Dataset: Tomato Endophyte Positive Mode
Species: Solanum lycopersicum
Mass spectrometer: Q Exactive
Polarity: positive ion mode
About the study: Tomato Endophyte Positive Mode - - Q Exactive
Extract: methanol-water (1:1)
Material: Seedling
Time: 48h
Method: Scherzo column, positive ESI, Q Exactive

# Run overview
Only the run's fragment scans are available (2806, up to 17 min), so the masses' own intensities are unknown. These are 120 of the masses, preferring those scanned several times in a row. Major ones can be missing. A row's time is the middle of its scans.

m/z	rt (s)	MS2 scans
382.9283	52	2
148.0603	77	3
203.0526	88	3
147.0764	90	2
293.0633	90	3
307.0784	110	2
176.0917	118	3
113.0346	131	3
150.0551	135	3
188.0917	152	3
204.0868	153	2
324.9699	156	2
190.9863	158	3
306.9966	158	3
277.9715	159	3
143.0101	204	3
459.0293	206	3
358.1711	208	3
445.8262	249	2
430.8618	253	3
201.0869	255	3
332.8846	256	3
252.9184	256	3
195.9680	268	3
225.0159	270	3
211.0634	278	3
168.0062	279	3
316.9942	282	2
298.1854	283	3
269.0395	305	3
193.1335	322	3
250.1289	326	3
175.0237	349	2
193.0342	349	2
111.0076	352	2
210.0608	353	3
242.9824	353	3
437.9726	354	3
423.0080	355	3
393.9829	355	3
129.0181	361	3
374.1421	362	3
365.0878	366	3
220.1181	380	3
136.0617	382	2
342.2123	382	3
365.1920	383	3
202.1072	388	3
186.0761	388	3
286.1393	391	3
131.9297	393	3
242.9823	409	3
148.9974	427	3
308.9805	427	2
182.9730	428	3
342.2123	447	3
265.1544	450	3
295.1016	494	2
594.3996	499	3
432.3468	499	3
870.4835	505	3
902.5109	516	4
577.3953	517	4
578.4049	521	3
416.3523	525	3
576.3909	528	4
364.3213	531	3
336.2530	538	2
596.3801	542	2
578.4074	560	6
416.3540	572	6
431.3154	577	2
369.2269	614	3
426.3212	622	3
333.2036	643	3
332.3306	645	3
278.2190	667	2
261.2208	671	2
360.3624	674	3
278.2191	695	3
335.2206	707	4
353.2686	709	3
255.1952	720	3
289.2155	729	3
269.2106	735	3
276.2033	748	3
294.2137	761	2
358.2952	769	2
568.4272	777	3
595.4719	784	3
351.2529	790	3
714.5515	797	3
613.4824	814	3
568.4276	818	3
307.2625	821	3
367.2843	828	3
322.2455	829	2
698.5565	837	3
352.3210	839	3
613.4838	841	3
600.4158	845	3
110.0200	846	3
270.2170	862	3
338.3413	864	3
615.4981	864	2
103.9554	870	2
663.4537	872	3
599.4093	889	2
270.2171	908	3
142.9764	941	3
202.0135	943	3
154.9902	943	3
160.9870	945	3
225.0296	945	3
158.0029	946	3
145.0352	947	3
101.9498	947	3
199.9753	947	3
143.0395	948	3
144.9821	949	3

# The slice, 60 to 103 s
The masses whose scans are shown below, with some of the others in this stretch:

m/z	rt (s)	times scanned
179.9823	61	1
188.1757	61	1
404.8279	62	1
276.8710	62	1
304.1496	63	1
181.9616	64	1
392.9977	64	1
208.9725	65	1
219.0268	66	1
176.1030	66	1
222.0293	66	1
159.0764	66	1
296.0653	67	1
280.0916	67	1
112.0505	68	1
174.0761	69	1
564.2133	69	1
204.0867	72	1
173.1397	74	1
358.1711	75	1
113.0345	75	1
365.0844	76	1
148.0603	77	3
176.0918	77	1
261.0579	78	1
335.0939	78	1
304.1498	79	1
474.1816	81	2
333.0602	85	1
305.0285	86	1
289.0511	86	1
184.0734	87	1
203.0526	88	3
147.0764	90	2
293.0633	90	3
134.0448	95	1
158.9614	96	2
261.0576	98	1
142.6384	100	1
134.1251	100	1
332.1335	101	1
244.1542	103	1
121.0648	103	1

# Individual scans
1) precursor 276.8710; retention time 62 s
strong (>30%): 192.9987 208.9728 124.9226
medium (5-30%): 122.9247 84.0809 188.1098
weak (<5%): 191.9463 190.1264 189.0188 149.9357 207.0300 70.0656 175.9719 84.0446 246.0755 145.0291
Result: Likely inorganic or metal-containing ion. This scan alone may not settle the call.

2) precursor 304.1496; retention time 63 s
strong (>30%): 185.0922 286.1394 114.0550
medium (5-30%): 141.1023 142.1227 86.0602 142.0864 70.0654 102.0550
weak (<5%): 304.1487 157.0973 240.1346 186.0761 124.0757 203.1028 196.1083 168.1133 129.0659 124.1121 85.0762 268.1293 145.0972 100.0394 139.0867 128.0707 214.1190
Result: [M+H]+ of C12H21N3O6, probably Nicotianamine, NC(CCNC(CCN1CCC1C(=O)O)C(=O)O)C(=O)O. Class: Carboxylic acids and derivatives.
Fragment ions:
m/z 304.1487 C12H22N3O6+ precursor
m/z 286.1394 C12H20N3O5+ loss of H2O
m/z 240.1346 C11H18N3O3+ loss of CH2O2 + H2O
m/z 186.0761 C8H12NO4+ (piece *C(CCN1CCC1C(=O)O)C(=O)O)
m/z 185.0922 C8H13N2O3+
m/z 157.0973 C7H13N2O2+
m/z 142.1227 C8H16NO+
m/z 142.0864 C7H12NO2+
m/z 141.1023 C7H13N2O+
m/z 124.0757 C7H10NO+
m/z 114.0550 C5H8NO2+ (piece *CN1CCC1C(=O)O)
m/z 102.0550 C4H8NO2+
m/z 86.0602 C4H8NO+
m/z 70.0654 C4H8N+
Possible structures for C12H21N3O6 [M+H]+ (probability):
Nicotianamine, NC(CCNC(CCN1CCC1C(=O)O)C(=O)O)C(=O)O (75%)
none of these (25%)

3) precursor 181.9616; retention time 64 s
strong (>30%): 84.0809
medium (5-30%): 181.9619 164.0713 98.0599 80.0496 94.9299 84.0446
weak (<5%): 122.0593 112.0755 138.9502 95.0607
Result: Likely inorganic or metal-containing ion. This scan alone may not settle the call.

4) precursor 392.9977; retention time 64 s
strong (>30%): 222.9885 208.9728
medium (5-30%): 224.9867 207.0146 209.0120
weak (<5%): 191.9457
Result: Likely inorganic or metal-containing ion.

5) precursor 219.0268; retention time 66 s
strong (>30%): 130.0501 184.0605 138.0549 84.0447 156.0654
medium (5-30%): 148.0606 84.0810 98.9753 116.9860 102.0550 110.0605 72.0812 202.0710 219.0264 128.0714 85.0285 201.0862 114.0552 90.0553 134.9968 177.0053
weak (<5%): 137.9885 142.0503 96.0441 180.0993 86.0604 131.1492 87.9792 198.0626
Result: By mass alone: 130.0501 C5H8NO3+, 114.0552 C5H8NO2+, 102.0550 C4H8NO2+, 90.0553 C3H8NO2+, 85.0285 C4H5O2+, 84.0447 C4H6NO+.

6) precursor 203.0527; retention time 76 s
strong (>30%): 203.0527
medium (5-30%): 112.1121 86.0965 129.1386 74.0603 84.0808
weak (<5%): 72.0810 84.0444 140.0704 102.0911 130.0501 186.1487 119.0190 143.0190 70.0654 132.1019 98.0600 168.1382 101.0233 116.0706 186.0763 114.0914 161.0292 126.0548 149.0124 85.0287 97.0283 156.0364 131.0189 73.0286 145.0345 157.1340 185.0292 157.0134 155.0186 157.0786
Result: By mass alone: 130.0501 C5H8NO3+, 126.0548 C6H8NO2+, 98.0600 C5H8NO+, 84.0444 C4H6NO+.

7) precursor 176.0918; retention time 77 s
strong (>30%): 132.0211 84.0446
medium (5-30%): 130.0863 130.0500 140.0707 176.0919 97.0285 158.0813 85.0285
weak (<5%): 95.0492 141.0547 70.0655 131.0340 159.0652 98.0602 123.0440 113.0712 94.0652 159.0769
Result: Ion formula C7H14NO4+; adduct and structure open. Class: Carboxylic acids and derivatives.
Fragment ions:
m/z 176.0919 C7H14NO4+ precursor
m/z 158.0813 C7H12NO3+ loss of H2O
m/z 141.0547 C7H9O3+ loss of H2O + NH3
m/z 140.0707 C7H10NO2+ loss of 2 H2O
m/z 130.0863 C6H12NO2+ loss of CH2O2
m/z 130.0500 C5H8NO3+ loss of C2H6O
m/z 97.0285 C5H5O2+
m/z 95.0492 C6H7O+
m/z 85.0285 C4H5O2+ loss of C3H9NO2
m/z 84.0446 C4H6NO+ loss of C3H8O3

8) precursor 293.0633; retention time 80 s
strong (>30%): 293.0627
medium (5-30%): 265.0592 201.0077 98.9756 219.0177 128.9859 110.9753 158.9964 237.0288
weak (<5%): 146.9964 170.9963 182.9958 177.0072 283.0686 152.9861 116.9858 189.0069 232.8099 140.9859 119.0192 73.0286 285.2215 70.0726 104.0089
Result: Tentative composition C9H18KO8+. This ion alone may not settle the call.

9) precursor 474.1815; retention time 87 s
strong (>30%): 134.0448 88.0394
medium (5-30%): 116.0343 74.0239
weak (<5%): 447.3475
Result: By mass alone: 116.0343 C4H6NO3+, 88.0394 C3H6NO2+, 74.0239 C2H4NO2+.

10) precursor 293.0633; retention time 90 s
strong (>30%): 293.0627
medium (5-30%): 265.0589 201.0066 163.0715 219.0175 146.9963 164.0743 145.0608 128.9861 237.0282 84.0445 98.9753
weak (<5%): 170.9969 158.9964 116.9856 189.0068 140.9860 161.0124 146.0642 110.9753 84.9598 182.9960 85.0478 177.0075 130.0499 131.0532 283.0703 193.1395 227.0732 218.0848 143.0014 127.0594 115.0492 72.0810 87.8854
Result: By mass alone: 145.0608 C5H9N2O3+, 130.0499 C5H8NO3+, 84.0445 C4H6NO+, 72.0810 C4H10N+.

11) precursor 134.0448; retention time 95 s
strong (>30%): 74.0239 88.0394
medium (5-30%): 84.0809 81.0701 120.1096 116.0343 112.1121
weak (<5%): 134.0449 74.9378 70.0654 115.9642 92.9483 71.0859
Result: [M+H]+ of C4H7NO4, probably Aspartic acid, NC(CC(=O)O)C(=O)O. Class: Carboxylic acids and derivatives.
Fragment ions:
m/z 134.0449 C4H8NO4+ precursor
m/z 116.0343 C4H6NO3+ loss of H2O
m/z 88.0394 C3H6NO2+ loss of CH2O2
m/z 74.0239 C2H4NO2+ loss of C2H4O2
Possible structures for C4H7NO4 [M+H]+ (probability):
Aspartic acid, NC(CC(=O)O)C(=O)O (85%)
2-acetyloxy-2-aminoacetic acid, CC(=O)OC(N)C(=O)O (3%)
none of these (12%)

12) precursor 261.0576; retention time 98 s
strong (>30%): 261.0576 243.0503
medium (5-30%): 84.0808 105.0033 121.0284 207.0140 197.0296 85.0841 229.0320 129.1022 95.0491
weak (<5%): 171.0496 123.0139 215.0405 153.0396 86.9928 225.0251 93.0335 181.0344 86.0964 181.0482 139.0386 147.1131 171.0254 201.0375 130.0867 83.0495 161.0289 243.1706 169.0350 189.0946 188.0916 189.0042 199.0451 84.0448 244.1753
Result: Mass differences fit CH4O to 229.0320. By mass alone: 95.0491 C6H7O+, 93.0335 C6H5O+.

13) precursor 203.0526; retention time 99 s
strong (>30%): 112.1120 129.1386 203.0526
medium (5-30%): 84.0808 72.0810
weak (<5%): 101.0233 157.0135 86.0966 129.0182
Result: Not annotated.

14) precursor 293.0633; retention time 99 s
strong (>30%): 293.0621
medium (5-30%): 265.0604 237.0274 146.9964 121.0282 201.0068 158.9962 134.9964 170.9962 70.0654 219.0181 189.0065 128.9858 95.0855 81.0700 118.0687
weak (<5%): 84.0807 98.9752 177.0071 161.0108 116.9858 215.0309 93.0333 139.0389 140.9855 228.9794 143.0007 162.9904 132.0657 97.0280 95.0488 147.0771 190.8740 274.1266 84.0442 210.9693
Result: By mass alone: 139.0389 C7H7O3+, 132.0657 C5H10NO3+, 95.0855 C7H11+, 93.0333 C6H5O+, 84.0807 C5H10N+, 84.0442 C4H6NO+, 81.0700 C6H9+, 70.0654 C4H8N+.

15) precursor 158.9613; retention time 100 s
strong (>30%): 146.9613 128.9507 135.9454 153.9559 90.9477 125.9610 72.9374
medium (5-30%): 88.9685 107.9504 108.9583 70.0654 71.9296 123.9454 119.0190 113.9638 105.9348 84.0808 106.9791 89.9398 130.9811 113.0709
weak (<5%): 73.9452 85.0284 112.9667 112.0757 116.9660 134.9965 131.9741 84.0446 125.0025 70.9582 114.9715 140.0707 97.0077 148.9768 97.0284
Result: Likely salt cluster ion.

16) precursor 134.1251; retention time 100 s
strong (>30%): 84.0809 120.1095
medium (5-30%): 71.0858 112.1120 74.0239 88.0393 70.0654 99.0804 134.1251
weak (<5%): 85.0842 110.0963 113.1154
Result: Not annotated.

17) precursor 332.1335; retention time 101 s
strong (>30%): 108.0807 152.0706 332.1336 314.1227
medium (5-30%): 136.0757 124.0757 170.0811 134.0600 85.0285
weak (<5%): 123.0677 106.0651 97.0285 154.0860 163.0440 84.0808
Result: Tentatively Pyridoxine + O-Hex, Cc1ncc(COC2OC(CO)C(O)C(O)C2O)c(CO)c1O or a related isomer (C14H21NO8, [M+H]+). Class: Pyridines and derivatives.
Fragment ions:
m/z 332.1336 C14H22NO8+ precursor
m/z 314.1227 C14H20NO7+ loss of H2O
m/z 170.0811 C8H12NO3+
m/z 152.0706 C8H10NO2+
m/z 136.0757 C8H10NO+
m/z 134.0600 C8H8NO+
m/z 124.0757 C7H10NO+
m/z 108.0807 C7H10N+
m/z 85.0285 C4H5O2+
Possible structures for C14H21NO8 [M+H]+ (probability):
Pyridoxine + O-Hex, Cc1ncc(COC2OC(CO)C(O)C(O)C2O)c(CO)c1O (24%)
Cc1ncc(COCC2OC(O)C(O)C(O)C2O)c(CO)c1O (6%)
Cc1ncc(COC2(CO)OC(CO)C(O)C2O)c(CO)c1O (4%)
none of these (66%)

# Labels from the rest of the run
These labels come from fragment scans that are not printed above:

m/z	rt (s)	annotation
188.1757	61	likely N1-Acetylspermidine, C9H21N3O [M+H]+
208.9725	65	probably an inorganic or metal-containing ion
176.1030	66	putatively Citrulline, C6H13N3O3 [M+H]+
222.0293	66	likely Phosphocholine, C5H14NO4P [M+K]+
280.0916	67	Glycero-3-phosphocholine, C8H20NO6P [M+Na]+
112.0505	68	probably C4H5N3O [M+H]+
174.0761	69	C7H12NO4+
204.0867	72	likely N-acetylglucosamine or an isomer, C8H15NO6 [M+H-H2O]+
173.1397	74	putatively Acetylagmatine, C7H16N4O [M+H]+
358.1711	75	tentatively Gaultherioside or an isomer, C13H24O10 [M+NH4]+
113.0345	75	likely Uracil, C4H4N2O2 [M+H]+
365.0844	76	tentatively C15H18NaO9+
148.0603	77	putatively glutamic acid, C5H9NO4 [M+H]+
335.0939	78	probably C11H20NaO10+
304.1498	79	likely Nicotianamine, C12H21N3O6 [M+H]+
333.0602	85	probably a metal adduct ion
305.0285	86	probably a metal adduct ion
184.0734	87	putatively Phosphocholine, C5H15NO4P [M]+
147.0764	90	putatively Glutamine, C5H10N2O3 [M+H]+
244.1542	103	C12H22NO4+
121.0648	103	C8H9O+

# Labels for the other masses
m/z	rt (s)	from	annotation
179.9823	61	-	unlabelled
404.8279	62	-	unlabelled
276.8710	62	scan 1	probably an inorganic or metal-containing ion
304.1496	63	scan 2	likely Nicotianamine, C12H21N3O6 [M+H]+
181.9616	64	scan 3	probably an inorganic or metal-containing ion
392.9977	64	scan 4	probably an inorganic or metal-containing ion
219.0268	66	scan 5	unlabelled
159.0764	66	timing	probably [M+H-NH3]+ of the molecule that gives 176.1030 (putatively Citrulline)
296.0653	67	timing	probably [M+K]+ of the molecule that gives 280.0916 (Glycero-3-phosphocholine)
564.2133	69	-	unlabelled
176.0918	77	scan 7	C7H14NO4+
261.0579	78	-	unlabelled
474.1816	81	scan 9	unlabelled
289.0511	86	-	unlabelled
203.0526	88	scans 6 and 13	unlabelled
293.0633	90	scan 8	tentatively C9H18KO8+
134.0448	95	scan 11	likely Aspartic acid, C4H7NO4 [M+H]+
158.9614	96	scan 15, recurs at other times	probably a salt cluster ion (perhaps background, or a peak's tail)
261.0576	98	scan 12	unlabelled
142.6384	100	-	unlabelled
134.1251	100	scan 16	unlabelled
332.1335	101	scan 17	tentatively Pyridoxine + O-Hex or an isomer, C14H21NO8 [M+H]+

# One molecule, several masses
- At 66 s, 2 masses probably come from one molecule, putatively Citrulline (C6H13N3O3): 176.1030 [M+H]+ and 159.0764 [M+H-NH3]+.
- At 67 s, 2 masses probably come from one molecule, Glycero-3-phosphocholine (C8H20NO6P): 280.0916 [M+Na]+ and 296.0653 [M+K]+.